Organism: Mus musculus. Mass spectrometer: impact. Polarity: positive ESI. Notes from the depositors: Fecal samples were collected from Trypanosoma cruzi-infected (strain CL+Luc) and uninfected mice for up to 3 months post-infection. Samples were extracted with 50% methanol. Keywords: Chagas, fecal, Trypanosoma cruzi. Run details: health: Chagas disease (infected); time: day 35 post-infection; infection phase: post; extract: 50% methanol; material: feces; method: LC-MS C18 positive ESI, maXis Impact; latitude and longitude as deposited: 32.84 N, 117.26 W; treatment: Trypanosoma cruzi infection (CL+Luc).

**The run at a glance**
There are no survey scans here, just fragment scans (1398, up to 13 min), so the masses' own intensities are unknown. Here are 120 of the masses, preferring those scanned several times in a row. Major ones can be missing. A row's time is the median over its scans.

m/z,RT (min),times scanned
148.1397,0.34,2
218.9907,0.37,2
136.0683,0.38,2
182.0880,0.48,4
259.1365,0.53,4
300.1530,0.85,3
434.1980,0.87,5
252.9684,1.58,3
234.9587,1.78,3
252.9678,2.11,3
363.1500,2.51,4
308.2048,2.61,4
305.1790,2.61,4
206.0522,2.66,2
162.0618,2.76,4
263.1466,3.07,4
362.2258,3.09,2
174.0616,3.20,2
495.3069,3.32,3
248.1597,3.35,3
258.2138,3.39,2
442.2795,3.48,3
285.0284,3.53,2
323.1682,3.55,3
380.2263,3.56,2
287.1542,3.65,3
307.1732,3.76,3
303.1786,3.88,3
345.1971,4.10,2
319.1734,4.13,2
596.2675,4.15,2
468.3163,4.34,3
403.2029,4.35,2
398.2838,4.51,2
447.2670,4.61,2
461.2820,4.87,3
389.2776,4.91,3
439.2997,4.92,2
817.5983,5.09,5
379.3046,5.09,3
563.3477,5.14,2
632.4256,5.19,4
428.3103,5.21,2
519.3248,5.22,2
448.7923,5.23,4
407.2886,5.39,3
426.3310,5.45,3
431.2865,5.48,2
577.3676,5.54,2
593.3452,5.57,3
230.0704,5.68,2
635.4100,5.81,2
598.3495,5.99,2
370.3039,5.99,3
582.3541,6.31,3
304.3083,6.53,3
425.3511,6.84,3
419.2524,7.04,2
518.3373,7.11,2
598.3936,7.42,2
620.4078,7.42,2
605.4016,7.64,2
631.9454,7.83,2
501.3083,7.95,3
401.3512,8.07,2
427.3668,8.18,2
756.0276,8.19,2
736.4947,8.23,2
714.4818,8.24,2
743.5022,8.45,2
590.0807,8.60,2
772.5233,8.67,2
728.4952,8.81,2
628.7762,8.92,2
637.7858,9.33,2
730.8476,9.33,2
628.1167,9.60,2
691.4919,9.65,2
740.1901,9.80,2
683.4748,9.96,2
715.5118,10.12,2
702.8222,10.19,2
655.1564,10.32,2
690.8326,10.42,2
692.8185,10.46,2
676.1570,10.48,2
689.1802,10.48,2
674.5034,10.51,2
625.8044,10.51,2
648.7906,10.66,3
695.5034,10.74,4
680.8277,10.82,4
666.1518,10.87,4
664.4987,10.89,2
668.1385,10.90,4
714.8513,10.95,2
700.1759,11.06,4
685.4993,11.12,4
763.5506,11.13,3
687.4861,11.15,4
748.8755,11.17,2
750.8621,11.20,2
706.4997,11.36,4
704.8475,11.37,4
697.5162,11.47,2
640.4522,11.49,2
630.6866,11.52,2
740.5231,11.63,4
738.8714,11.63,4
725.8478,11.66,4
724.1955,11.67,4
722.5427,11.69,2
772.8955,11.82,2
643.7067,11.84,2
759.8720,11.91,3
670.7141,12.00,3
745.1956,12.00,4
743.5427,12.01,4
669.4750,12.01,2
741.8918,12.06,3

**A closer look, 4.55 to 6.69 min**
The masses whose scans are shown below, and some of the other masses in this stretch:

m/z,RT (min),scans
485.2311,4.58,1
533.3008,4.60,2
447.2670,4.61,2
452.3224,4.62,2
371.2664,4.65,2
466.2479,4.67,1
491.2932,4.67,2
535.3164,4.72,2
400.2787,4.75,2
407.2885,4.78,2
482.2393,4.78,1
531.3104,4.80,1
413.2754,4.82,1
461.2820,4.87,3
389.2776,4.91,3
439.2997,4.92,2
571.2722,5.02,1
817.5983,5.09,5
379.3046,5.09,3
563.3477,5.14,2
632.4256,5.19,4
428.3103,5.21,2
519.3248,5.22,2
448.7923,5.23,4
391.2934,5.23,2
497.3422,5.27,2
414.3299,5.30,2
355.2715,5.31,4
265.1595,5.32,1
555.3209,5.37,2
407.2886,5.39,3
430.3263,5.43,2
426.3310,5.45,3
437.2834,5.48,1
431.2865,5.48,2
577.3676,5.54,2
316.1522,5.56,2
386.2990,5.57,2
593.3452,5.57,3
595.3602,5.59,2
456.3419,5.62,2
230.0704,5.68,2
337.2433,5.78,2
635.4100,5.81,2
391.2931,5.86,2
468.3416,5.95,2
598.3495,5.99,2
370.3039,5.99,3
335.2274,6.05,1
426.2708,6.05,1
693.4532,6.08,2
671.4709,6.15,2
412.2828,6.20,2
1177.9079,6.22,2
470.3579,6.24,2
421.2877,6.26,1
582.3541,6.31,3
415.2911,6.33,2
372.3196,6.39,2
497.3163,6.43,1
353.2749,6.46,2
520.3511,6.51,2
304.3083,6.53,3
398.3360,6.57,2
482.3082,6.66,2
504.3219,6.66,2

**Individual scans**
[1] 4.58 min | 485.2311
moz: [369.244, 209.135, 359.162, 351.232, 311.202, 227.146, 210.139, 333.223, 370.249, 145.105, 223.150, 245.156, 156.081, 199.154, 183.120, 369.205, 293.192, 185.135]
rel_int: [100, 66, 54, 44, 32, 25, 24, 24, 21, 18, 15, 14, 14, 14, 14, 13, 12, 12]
Best ion formula, uncertain: C24H38O8P+. Likely class: Steroids and steroid derivatives.
Peak assignments:
  183.120 = C14H15+
  209.135 = C16H17+
  223.150 = C17H19+
  227.146 = C16H19O+
  245.156 = C16H21O2+
  293.192 = C21H25O+
  333.223 = C17H34O4P+
  359.162 = C17H28O6P+
  369.205 = C16H34O7P+

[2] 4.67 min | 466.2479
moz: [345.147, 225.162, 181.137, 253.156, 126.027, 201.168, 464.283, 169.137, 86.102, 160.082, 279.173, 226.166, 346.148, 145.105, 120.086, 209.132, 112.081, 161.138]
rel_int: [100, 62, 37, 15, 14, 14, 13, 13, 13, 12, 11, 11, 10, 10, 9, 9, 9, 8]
No annotation.

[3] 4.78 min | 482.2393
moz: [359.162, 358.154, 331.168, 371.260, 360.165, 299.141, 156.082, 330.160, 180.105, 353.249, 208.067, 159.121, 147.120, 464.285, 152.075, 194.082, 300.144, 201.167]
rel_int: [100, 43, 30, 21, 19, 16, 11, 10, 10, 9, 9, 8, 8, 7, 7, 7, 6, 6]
Unknown.

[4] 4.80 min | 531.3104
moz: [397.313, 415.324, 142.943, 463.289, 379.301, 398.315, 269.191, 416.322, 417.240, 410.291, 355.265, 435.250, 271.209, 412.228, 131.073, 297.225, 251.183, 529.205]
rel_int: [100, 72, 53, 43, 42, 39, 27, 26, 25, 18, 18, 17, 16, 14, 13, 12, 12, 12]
Best ion formula, uncertain: C27H48O8P+.

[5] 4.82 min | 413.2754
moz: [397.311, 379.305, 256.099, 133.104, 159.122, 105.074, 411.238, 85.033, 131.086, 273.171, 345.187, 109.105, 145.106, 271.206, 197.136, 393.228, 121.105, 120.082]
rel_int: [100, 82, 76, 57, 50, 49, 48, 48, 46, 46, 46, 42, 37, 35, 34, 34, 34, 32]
No confident match or formula.

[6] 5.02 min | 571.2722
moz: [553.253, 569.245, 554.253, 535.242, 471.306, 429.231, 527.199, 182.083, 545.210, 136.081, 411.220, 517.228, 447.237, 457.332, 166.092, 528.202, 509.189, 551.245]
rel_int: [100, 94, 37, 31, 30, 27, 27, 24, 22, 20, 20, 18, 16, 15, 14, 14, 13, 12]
Best ion formula, uncertain: C27H48KO8S+. Another ion of the same compound would help confirm this.

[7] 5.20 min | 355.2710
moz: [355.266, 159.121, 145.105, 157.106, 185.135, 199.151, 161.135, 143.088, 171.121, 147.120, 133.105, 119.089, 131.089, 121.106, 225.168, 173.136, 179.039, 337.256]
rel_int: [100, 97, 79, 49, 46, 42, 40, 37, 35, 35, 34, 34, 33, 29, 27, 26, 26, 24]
Candidate ion formulas, none certain: C21H39O2S+ 0.20.

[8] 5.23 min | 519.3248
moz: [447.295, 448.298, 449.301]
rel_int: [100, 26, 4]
Candidate ion formulas, none certain: C32H43N2O4+ 0.11.

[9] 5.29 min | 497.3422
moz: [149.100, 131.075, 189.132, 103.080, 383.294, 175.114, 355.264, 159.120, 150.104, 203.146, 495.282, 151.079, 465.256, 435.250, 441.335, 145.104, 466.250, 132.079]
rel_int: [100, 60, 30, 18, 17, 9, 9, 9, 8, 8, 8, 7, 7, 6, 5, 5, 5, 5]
Best ion formula, uncertain: C27H49N2O4S+. Another ion of the same compound would help confirm this.
Peak assignments:
  145.104 = C8H17S+
  149.100 = C7H17OS+
  151.079 = C6H15O2S+
  159.120 = C9H19S+
  175.114 = C12H15O+
  189.132 = C10H21OS+

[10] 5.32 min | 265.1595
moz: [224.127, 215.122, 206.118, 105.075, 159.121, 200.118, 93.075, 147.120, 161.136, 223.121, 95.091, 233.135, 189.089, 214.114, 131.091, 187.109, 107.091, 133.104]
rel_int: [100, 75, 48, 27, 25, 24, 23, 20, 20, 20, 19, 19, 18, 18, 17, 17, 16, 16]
Losses from the precursor: CH4O to 233.135.

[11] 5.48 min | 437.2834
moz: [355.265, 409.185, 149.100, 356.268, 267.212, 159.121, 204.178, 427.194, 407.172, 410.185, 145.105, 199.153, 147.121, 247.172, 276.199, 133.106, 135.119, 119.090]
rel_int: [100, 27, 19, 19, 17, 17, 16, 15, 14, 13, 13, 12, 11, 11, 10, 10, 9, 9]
Best ion formula, uncertain: C27H42KO2+. Another ion of the same compound would help confirm this. Much of the strong signal is not assigned to this ion.

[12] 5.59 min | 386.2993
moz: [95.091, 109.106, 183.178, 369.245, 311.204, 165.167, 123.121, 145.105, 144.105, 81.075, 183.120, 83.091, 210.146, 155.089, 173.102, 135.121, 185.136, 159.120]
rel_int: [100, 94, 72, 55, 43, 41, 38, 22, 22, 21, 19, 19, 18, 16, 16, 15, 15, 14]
Unassigned.

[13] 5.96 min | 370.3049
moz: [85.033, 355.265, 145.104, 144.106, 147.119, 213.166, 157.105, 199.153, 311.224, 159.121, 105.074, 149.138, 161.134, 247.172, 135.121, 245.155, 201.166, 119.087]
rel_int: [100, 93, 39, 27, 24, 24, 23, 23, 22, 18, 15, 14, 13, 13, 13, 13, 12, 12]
No confident match or formula.

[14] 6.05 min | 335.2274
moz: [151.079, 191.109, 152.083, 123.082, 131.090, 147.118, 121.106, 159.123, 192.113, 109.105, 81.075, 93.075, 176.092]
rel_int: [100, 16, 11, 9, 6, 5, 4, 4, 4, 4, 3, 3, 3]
Candidate ion formulas, none certain: C17H35O4S+ 0.27.

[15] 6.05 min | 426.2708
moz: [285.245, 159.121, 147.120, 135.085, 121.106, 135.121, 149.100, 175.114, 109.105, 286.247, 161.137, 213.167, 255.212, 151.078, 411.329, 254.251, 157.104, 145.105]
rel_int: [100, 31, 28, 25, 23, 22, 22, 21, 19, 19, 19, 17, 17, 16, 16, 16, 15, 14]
Candidate ion formulas, none certain: C23H40NO4S+ 0.13.

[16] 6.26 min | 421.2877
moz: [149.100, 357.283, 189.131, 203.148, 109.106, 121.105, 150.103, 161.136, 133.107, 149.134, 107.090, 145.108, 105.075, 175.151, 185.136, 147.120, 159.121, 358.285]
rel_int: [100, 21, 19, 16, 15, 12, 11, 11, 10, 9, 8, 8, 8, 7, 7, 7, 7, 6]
Unknown.

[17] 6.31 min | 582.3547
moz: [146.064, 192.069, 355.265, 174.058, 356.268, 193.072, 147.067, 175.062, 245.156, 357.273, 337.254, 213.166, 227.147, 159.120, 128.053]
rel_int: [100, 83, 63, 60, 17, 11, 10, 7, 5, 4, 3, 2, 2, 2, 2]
Best ion formula, uncertain: C30H50N3O6S+. What was isolated is the M+2 isotope of that ion.

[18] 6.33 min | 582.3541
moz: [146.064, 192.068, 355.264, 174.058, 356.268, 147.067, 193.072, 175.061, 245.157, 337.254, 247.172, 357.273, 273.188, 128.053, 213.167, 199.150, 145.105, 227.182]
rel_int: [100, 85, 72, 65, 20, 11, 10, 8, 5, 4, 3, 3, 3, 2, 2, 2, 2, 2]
Best ion formula, uncertain: C30H50N3O6S+. What was isolated is the M+2 isotope of that ion.

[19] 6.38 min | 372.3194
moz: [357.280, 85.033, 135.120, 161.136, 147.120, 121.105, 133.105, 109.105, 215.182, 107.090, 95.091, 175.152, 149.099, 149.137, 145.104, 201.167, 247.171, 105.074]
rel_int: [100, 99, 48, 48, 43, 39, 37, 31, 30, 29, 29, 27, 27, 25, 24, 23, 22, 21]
No annotation.

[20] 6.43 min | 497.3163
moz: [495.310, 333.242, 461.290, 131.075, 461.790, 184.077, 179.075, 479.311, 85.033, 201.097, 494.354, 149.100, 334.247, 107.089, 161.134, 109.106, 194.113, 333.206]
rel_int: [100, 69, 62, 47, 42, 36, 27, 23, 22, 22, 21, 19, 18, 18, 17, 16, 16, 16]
Unassigned.

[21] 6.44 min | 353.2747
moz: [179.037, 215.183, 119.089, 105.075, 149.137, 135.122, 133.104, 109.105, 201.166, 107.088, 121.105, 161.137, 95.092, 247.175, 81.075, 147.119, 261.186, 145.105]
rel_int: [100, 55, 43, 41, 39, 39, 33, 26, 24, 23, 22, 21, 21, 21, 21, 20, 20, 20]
Unknown.

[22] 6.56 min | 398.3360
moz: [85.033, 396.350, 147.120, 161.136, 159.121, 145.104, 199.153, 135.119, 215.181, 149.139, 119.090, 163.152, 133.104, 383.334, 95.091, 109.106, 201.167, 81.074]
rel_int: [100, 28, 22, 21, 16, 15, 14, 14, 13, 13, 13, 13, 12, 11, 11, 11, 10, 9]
No confident match or formula.

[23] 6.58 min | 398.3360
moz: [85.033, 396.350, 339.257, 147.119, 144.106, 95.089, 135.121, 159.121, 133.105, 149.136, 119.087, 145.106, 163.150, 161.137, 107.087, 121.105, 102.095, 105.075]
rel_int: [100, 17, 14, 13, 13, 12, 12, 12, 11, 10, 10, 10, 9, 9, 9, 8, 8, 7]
Unassigned.

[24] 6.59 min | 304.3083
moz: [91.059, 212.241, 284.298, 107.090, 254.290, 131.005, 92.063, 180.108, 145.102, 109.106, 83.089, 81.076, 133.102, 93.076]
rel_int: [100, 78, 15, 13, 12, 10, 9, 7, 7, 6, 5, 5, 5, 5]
Not annotated.

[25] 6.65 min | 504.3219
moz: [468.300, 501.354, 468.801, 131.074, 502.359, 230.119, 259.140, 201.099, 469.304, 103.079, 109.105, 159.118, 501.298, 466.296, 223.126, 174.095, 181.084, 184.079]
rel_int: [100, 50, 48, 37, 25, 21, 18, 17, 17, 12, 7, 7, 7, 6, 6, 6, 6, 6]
Losses from the precursor: 2 H2O to 468.300.

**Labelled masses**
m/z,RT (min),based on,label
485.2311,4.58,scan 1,tentatively C24H38O8P+
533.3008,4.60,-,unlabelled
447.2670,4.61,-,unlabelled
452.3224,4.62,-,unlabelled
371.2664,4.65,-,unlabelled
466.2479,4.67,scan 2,unlabelled
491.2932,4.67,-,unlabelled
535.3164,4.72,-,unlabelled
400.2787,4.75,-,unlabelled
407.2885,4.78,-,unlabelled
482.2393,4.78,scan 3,unlabelled
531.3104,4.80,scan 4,tentatively C27H48O8P+
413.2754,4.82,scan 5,unlabelled
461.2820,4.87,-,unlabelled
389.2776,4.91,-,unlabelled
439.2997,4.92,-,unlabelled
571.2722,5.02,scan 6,tentatively C27H48KO8S+
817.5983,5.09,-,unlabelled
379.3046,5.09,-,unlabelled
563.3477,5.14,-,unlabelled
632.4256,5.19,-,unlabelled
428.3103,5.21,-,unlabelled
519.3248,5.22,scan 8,unlabelled
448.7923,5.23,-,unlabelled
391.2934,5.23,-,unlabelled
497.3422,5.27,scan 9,tentatively C27H49N2O4S+
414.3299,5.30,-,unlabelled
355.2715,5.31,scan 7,unlabelled
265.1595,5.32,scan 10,unlabelled
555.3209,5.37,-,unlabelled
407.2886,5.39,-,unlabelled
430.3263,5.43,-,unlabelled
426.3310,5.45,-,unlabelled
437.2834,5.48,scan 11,tentatively C27H42KO2+ (the spectrum may be mixed)
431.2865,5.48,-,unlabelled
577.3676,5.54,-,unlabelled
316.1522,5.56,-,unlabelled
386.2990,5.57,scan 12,unlabelled
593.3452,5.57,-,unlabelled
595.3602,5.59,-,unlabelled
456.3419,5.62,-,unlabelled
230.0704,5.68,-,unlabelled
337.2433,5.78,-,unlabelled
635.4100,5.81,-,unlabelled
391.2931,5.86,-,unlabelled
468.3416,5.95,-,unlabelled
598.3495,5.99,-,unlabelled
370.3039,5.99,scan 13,unlabelled
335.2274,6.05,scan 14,unlabelled
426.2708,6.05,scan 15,unlabelled
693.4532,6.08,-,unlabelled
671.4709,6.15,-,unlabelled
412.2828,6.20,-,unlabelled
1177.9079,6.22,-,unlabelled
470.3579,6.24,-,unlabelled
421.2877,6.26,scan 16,unlabelled
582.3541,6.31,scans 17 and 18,perhaps an isotope peak of C30H50N3O6S+
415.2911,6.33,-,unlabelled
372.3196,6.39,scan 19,unlabelled
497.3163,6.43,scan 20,unlabelled
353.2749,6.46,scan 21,unlabelled
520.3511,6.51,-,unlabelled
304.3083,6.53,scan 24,unlabelled
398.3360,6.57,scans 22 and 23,unlabelled
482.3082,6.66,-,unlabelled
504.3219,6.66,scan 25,unlabelled